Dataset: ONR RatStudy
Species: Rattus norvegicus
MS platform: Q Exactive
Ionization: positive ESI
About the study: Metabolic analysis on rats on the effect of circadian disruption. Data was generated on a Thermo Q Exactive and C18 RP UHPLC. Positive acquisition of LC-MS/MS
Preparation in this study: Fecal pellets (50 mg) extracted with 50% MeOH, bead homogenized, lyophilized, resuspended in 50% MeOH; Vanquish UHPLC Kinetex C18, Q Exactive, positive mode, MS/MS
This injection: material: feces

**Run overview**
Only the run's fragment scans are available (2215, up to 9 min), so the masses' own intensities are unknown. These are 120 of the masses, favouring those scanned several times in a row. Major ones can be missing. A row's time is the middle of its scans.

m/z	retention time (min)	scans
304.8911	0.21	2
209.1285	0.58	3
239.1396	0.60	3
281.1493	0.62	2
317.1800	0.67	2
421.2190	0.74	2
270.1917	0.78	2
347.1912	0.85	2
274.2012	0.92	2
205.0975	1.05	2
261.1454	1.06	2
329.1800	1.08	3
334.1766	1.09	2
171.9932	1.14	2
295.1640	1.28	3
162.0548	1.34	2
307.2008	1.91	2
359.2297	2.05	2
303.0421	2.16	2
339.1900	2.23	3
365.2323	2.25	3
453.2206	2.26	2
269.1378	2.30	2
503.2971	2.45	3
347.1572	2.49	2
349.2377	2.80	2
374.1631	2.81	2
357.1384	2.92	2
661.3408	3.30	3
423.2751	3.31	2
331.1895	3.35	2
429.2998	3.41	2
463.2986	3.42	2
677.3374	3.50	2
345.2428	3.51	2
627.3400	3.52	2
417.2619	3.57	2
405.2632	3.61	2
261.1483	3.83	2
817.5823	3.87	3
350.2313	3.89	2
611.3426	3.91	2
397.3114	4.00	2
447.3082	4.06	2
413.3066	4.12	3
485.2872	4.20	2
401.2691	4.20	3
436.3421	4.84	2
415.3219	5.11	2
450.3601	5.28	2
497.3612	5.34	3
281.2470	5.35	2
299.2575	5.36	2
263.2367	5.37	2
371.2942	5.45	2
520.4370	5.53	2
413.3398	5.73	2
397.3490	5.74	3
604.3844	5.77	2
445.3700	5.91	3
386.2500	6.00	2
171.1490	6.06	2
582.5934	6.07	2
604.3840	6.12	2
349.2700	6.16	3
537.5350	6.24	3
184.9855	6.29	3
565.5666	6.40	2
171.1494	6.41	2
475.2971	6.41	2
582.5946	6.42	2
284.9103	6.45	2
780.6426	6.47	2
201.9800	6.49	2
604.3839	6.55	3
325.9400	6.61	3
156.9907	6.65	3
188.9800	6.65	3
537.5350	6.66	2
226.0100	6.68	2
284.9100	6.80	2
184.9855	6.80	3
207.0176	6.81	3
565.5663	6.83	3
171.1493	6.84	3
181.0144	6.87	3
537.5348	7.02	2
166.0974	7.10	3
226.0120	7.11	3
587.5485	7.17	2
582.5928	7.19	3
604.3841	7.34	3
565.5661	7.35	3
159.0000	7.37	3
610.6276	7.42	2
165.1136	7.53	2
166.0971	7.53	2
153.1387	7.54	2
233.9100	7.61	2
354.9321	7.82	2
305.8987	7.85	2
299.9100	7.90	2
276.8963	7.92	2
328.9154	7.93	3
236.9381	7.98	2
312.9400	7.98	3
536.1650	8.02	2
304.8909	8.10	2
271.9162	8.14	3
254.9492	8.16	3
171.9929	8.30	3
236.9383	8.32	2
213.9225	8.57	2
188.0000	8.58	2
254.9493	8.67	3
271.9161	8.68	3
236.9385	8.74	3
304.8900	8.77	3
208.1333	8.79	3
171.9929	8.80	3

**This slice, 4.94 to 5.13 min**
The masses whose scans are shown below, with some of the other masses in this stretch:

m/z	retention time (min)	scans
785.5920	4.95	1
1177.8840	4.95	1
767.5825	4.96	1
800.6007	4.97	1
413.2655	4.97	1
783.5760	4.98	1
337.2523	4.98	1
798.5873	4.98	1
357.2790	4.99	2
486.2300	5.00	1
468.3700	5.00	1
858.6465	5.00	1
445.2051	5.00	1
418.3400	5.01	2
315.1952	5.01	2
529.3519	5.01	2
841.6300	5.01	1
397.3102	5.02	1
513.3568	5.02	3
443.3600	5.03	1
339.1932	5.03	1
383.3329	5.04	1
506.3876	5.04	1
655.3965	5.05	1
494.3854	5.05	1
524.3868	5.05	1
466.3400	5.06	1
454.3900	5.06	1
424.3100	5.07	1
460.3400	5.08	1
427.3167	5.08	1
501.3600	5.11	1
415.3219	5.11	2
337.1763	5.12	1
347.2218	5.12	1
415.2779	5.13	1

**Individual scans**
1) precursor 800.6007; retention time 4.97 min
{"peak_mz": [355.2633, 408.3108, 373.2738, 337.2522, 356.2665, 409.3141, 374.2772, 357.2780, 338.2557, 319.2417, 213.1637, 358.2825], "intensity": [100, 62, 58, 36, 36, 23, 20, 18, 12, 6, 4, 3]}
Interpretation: Best ion formula, uncertain: C48H82NO8+. This ion alone may not settle the call.
Peaks:
- 213.1637: C16H21+
- 319.2417: C24H31+
- 337.2522: C24H33O+
- 355.2633: C24H35O2+
- 357.2780: C24H37O2+
- 373.2738: C24H37O3+
- 408.3108: C24H42NO4+

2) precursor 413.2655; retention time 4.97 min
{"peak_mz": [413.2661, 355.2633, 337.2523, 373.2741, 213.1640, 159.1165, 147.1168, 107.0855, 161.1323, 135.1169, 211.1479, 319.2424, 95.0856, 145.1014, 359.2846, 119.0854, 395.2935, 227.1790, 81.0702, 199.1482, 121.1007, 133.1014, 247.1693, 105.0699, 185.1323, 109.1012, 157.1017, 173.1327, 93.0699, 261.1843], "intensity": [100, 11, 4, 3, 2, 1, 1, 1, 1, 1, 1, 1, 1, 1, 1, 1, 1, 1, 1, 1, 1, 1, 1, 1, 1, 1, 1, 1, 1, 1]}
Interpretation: Ion formula C24H38NaO4+; adduct and structure open. Class: Steroids and steroid derivatives.
Peaks:
- 81.0702: C6H9+
- 93.0699: C7H9+
- 95.0856: C7H11+
- 105.0699: C8H9+
- 107.0855: C8H11+
- 109.1012: C8H13+
- 119.0854: C9H11+
- 133.1014: C10H13+
- 135.1169: C10H15+
- 145.1014: C11H13+
- 147.1168: C11H15+
- 157.1017: C12H13+
- 159.1165: C12H15+
- 161.1323: C12H17+
- 173.1327: C13H17+
- 185.1323: C14H17+
- 199.1482: C15H19+
- 211.1479: C16H19+
- 213.1640: C16H21+
- 227.1790: C17H23+
- 247.1693: C16H23O2+
- 261.1843: C17H25O2+
- 319.2424: C24H31+
- 355.2633: C24H35O2+
- 373.2741: C24H37O3+
- 413.2661: C24H38NaO4+ precursor

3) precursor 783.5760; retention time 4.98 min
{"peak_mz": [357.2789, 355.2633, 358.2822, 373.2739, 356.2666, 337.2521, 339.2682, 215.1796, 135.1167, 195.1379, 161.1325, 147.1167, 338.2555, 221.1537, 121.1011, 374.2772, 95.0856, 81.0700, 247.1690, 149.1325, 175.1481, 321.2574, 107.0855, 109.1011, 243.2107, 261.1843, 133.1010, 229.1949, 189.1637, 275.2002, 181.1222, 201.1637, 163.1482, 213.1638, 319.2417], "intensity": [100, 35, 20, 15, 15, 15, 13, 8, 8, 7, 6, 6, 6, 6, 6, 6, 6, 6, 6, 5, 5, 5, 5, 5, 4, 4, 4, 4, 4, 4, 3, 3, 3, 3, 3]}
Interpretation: Tentatively CC(CCC(=O)O)C1CCC2C3C(O)CC4CC(OC(=O)CCC(C)C5CCC6C7C(O)CC8CC(O)CCC8(C)C7CC(O)C56C)CCC4(C)C3CCC12C or a related isomer (C48H78O8, [M+H]+).
Peaks:
- 81.0700: C6H9+
- 95.0856: C7H11+
- 107.0855: C8H11+
- 109.1011: C8H13+
- 133.1010: C10H13+
- 135.1167: C10H15+
- 147.1167: C11H15+
- 149.1325: C11H17+
- 161.1325: C12H17+
- 175.1481: C13H19+
- 189.1637: C14H21+
- 195.1379: C12H19O2+
- 215.1796: C16H23+
- 221.1537: C14H21O2+
- 229.1949: C17H25+
- 243.2107: C18H27+
- 247.1690: C16H23O2+
- 261.1843: C17H25O2+
- 321.2574: C24H33+
- 337.2521: C24H33O+
- 339.2682: C24H35O+
- 355.2633: C24H35O2+
- 357.2789: C24H37O2+
- 373.2739: C24H37O3+
Candidates for C48H78O8 [M+H]+, with the chance of each:
- CC(CCC(=O)O)C1CCC2C3C(O)CC4CC(OC(=O)CCC(C)C5CCC6C7C(O)CC8CC(O)CCC8(C)C7CC(O)C56C)CCC4(C)C3CCC12C: 0.38
- CC(CCC(=O)OC1CCC2(C)C(C1)CC(O)C1C2CC(O)C2(C)C(C(C)CCC(=O)O)CCC12)C1CCC2C3CCC4CC(O)CCC4(C)C3CC(O)C12C: 0.10
- CC(CCC(=O)OC1CCC2(C)C(C1)CC(O)C1C2CC(O)C2(C)C(C(C)CCC(=O)O)CCC12)C1CCC2C3C(O)CC4CC(O)CCC4(C)C3CCC12C: 0.07
- other: 0.45

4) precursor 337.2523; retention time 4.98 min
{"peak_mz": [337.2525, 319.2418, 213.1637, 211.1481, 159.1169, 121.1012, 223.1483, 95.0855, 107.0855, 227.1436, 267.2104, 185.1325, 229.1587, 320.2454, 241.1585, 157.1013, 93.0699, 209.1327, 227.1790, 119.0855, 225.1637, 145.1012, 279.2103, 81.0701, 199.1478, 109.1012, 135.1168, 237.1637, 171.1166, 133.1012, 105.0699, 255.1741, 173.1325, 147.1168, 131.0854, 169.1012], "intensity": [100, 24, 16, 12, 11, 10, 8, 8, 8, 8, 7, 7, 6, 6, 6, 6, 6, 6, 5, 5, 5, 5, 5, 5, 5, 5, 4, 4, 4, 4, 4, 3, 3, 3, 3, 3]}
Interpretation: Ion formula C24H33O+; adduct and structure open.
Peaks:
- 81.0701: C6H9+
- 93.0699: C7H9+
- 95.0855: C7H11+
- 105.0699: C8H9+
- 107.0855: C8H11+
- 109.1012: C8H13+
- 119.0855: C9H11+
- 131.0854: C10H11+
- 133.1012: C10H13+
- 135.1168: C10H15+
- 145.1012: C11H13+
- 147.1168: C11H15+
- 157.1013: C12H13+
- 159.1169: C12H15+
- 169.1012: C13H13+
- 171.1166: C13H15+
- 173.1325: C13H17+
- 185.1325: C14H17+
- 199.1478: C15H19+
- 209.1327: C16H17+
- 211.1481: C16H19+
- 213.1637: C16H21+
- 223.1483: C17H19+
- 225.1637: C17H21+
- 227.1436: C16H19O+
- 227.1790: C17H23+
- 229.1587: C16H21O+
- 237.1637: C18H21+
- 241.1585: C17H21O+
- 255.1741: C18H23O+
- 267.2104: C20H27+
- 279.2103: C21H27+
- 319.2418: C24H31+
- 337.2525: C24H33O+ precursor

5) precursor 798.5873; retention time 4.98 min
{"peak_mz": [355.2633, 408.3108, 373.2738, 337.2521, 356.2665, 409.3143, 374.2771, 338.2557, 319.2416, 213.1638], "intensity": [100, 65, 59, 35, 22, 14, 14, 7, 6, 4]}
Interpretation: Tentatively 7alpha-hydroxy-3-oxo-5beta-cholan-24-oate, CC(CCC(=O)O)C1CCC2C3C(O)CC4CC(=O)CCC4(C)C3CCC12C or a related isomer (C24H38O4, [2M+NH4]+). Class: Steroids and steroid derivatives. This ion alone may not settle the call.
Peaks:
- 213.1638: C16H21+
- 319.2416: C24H31+
- 337.2521: C24H33O+
- 355.2633: C24H35O2+
- 373.2738: C24H37O3+
- 408.3108: C24H42NO4+

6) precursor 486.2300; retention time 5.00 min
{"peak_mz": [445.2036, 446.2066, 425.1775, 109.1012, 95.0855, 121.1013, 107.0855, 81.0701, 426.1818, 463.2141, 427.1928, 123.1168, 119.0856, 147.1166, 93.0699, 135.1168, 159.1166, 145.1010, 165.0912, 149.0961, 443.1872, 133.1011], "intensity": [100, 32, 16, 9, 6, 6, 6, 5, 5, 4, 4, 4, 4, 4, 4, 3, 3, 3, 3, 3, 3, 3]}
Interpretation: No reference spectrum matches. Candidate ion formulas, none certain: C30H32NO5+ 0.09. Fragments with one fitting formula: 109.1012 C8H13+, 107.0855 C8H11+, 95.0855 C7H11+, 81.0701 C6H9+.

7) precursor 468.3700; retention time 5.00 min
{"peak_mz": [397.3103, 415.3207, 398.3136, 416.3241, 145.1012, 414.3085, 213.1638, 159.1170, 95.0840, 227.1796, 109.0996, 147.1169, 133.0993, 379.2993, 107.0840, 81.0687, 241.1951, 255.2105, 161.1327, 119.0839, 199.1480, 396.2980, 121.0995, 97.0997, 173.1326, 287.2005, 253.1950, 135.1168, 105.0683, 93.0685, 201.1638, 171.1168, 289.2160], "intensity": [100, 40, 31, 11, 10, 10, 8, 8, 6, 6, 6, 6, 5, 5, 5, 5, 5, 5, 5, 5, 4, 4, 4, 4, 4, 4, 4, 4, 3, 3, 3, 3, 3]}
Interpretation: C27H46O5, seen as [M+NH4]+. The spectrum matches trihydroxycholestanoic acid, CC(CCCC(C)C1CCC2C3C(O)CC4CC(O)CCC4(C)C3CC(O)C12C)C(=O)O (MSI level 2).
Peaks:
- 135.1168: C10H15+
- 145.1012: C11H13+
- 147.1169: C11H15+
- 159.1170: C12H15+
- 161.1327: C12H17+
- 171.1168: C13H15+
- 173.1326: C13H17+
- 199.1480: C15H19+
- 201.1638: C15H21+
- 213.1638: C16H21+
- 227.1796: C17H23+
- 241.1951: C18H25+
- 253.1950: C19H25+
- 255.2105: C19H27+
- 379.2993: C27H39O+
- 397.3103: C27H41O2+
- 415.3207: C27H43O3+

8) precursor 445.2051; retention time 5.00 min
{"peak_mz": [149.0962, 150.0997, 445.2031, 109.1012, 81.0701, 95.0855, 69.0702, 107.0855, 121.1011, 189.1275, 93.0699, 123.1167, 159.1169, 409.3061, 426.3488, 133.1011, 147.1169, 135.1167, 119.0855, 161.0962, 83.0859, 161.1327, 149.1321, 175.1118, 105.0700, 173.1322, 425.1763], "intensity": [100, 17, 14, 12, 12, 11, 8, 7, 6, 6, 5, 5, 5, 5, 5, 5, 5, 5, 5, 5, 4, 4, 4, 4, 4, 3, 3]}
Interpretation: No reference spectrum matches. Candidate ion formulas, none certain: C21H33O10+ 0.23. Fragments with one fitting formula: 159.1169 C12H15+, 123.1167 C9H15+, 109.1012 C8H13+, 107.0855 C8H11+, 95.0855 C7H11+, 93.0699 C7H9+, 81.0701 C6H9+, 69.0702 C5H9+.

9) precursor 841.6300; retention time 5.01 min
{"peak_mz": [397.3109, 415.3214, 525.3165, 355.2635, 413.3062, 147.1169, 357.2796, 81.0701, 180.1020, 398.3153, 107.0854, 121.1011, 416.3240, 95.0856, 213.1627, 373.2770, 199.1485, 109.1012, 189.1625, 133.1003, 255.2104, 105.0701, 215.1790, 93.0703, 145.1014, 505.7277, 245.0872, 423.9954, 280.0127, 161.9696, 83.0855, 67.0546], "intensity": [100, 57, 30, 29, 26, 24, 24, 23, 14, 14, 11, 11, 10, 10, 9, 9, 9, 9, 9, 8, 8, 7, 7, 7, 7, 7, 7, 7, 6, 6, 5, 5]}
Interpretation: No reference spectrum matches. Formula: undetermined. Fragments with one fitting formula: 147.1169 C11H15+, 145.1014 C11H13+, 109.1012 C8H13+, 107.0854 C8H11+, 105.0701 C8H9+, 95.0856 C7H11+, 93.0703 C7H9+, 83.0855 C6H11+, 81.0701 C6H9+, 67.0546 C5H7+.

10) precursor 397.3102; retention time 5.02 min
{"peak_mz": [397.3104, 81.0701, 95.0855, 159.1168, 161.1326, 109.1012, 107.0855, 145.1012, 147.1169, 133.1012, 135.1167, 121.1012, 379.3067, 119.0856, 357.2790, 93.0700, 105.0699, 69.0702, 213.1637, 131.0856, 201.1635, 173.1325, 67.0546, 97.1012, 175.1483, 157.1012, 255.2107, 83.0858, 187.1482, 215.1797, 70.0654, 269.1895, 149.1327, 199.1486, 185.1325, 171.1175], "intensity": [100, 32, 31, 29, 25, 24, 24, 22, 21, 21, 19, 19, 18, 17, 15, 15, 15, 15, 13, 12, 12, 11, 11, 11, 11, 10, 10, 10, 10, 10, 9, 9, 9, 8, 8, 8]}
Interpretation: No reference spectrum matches. Formula: undetermined. Fragments with one fitting formula: 173.1325 C13H17+, 171.1175 C13H15+, 161.1326 C12H17+, 159.1168 C12H15+, 157.1012 C12H13+, 149.1327 C11H17+, 147.1169 C11H15+, 145.1012 C11H13+, 135.1167 C10H15+, 133.1012 C10H13+, 131.0856 C10H11+, 119.0856 C9H11+, 109.1012 C8H13+, 107.0855 C8H11+, 105.0699 C8H9+, 97.1012 C7H13+, 95.0855 C7H11+, 93.0700 C7H9+, 83.0858 C6H11+, 81.0701 C6H9+, 70.0654 C4H8N+, 69.0702 C5H9+, 67.0546 C5H7+. Commonly read as 70.0654 (proline immonium), though other structures fit.

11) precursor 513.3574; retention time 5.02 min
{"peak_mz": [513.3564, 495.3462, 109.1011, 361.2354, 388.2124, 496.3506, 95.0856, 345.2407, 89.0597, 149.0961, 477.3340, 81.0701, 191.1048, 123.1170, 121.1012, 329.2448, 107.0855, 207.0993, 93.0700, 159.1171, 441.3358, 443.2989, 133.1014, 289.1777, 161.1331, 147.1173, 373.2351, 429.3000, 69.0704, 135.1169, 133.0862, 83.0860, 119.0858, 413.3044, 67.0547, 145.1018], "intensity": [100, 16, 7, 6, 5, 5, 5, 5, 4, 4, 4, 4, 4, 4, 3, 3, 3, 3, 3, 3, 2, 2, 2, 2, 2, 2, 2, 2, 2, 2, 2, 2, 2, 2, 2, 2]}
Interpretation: Best ion formula, uncertain: C30H50NaO5+.
Peaks:
- 67.0547: C5H7+
- 69.0704: C5H9+
- 81.0701: C6H9+
- 83.0860: C6H11+
- 93.0700: C7H9+
- 95.0856: C7H11+
- 107.0855: C8H11+
- 109.1011: C8H13+
- 119.0858: C9H11+
- 123.1170: C9H15+
- 133.1014: C10H13+
- 135.1169: C10H15+
- 145.1018: C11H13+
- 147.1173: C11H15+
- 149.0961: C10H13O+
- 159.1171: C12H15+
- 161.1331: C12H17+
- 191.1048: C10H16NaO2+
- 207.0993: C10H16NaO3+
- 289.1777: C16H26NaO3+
- 329.2448: C20H34NaO2+
- 495.3462: C30H48NaO4+
- 513.3564: C30H50NaO5+ precursor

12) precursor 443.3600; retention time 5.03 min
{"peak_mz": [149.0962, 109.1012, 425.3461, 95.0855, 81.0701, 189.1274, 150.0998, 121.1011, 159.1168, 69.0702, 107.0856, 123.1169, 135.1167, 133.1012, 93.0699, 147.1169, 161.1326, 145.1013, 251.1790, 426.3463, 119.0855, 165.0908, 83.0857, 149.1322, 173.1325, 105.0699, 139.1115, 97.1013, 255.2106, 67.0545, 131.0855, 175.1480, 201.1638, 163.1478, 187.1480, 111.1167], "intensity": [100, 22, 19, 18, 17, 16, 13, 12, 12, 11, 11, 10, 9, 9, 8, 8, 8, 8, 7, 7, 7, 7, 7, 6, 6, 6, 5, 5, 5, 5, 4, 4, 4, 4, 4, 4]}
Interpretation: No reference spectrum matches. Candidate ion formulas, none certain: C23H47N4O4+ 0.71. Top candidate: [M+H]+ of C23H46N4O4. If C23H47N4O4+: assigned product ions: 425.3461 C23H45N4O3+, 201.1638 C15H21+, 189.1274 C13H17O+, 175.1480 C13H19+, 173.1325 C13H17+, 165.0908 C10H13O2+, 163.1478 C12H19+, 161.1326 C12H17+, 159.1168 C12H15+, 149.1322 C11H17+, 149.0962 C10H13O+, 147.1169 C11H15+, 145.1013 C11H13+, 139.1115 C9H15O+, 135.1167 C10H15+, 133.1012 C10H13+, 131.0855 C10H11+, 123.1169 C9H15+, 119.0855 C9H11+, 109.1012 C8H13+, 107.0856 C8H11+, 105.0699 C8H9+, 97.1013 C7H13+, 95.0855 C7H11+, 93.0699 C7H9+, 83.0857 C6H11+, 81.0701 C6H9+, 69.0702 C5H9+, 67.0545 C5H7+.

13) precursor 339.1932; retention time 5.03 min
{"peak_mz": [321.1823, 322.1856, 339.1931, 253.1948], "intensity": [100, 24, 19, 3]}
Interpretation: Ion formula C20H28NaO3+; adduct and structure open.
Peaks:
- 321.1823: C20H26NaO2+
- 339.1931: C20H28NaO3+ precursor

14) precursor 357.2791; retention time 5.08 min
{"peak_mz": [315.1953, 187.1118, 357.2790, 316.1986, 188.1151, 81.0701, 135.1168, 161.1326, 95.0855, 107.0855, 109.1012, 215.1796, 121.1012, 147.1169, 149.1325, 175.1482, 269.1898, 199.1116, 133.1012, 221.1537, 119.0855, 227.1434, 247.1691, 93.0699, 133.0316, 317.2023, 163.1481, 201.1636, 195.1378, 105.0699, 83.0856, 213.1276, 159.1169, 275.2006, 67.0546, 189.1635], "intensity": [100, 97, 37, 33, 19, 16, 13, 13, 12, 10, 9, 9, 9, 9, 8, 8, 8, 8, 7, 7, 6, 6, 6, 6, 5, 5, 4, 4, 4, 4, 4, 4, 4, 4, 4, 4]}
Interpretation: Best ion formula, uncertain: C24H37O2+.
Peaks:
- 81.0701: C6H9+
- 83.0856: C6H11+
- 93.0699: C7H9+
- 95.0855: C7H11+
- 105.0699: C8H9+
- 107.0855: C8H11+
- 109.1012: C8H13+
- 119.0855: C9H11+
- 133.1012: C10H13+
- 135.1168: C10H15+
- 147.1169: C11H15+
- 149.1325: C11H17+
- 161.1326: C12H17+
- 163.1481: C12H19+
- 175.1482: C13H19+
- 187.1118: C13H15O+
- 195.1378: C12H19O2+
- 199.1116: C14H15O+
- 201.1636: C15H21+
- 213.1276: C15H17O+
- 215.1796: C16H23+
- 221.1537: C14H21O2+
- 227.1434: C16H19O+
- 247.1691: C16H23O2+
- 269.1898: C19H25O+
- 357.2790: C24H37O2+ precursor

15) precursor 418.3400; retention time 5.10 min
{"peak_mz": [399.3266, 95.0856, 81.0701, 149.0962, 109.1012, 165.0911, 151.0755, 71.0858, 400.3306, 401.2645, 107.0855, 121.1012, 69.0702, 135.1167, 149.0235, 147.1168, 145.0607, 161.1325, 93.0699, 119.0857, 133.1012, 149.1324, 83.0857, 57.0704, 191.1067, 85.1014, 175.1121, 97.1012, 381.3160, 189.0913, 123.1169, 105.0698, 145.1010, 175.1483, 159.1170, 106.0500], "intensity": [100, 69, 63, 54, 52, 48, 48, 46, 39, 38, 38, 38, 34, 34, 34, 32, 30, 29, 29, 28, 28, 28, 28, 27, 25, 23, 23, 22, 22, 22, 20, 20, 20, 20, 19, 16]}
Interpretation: Best ion formula, uncertain: C27H45O3+. What was isolated is the M+1 isotope of that ion.

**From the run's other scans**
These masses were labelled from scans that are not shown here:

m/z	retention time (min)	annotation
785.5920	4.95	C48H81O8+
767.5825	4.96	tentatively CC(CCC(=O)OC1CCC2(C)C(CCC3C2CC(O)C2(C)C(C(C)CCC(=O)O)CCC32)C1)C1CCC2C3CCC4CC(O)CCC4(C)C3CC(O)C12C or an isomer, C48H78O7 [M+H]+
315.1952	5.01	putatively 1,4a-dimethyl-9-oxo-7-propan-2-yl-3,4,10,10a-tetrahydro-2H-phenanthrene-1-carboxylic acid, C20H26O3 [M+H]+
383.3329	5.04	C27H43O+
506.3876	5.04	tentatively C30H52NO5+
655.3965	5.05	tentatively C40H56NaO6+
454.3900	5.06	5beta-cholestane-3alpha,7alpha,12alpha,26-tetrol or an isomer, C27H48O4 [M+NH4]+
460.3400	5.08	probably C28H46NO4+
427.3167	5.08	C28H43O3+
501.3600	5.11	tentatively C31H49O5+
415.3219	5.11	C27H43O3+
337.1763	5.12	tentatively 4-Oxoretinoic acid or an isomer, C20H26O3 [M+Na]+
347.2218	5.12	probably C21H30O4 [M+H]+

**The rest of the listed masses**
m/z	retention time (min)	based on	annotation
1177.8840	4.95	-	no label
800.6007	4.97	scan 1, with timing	probably [M+NH4]+ of the molecule that gives 783.5760 (C48H78O8)
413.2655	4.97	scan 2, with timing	probably [M+Na]+ of the molecule that gives 798.5873 (tentatively 7alpha-hydroxy-3-oxo-5beta-cholan-24-oate or an isomer)
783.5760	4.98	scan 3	tentatively CC(CCC(=O)O)C1CCC2C3C(O)CC4CC(OC(=O)CCC(C)C5CCC6C7C(O)CC8CC(O)CCC8(C)C7CC(O)C56C)CCC4(C)C3CCC12C or an isomer, C48H78O8 [M+H]+
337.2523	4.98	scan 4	C24H33O+
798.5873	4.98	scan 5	tentatively 7alpha-hydroxy-3-oxo-5beta-cholan-24-oate or an isomer, C24H38O4 [2M+NH4]+
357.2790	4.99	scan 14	tentatively C24H37O2+
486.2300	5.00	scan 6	no label
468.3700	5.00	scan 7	putatively trihydroxycholestanoic acid, C27H46O5 [M+NH4]+
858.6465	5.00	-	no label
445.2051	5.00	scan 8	no label
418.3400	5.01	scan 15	perhaps an isotope peak of C27H45O3+
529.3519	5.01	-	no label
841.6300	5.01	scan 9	no label
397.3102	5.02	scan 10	no label
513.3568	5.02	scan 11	tentatively C30H50NaO5+
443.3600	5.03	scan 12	no label
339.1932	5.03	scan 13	C20H28NaO3+
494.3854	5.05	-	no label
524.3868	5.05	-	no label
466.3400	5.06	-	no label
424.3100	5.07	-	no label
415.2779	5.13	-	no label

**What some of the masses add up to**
- At 4.98 min, 2 masses probably come from one molecule, tentatively CC(CCC(=O)O)C1CCC2C3C(O)CC4CC(OC(=O)CCC(C)C5CCC6C7C(O)CC8CC(O)CCC8(C)C7CC(O)C56C)CCC4(C)C3CCC12C or an isomer (C48H78O8): 783.5760 [M+H]+ and 800.6007 [M+NH4]+.
- At 4.98 min, 2 masses probably come from one molecule, tentatively 7alpha-hydroxy-3-oxo-5beta-cholan-24-oate or an isomer (C24H38O4): 798.5873 [2M+NH4]+ and 413.2655 [M+Na]+.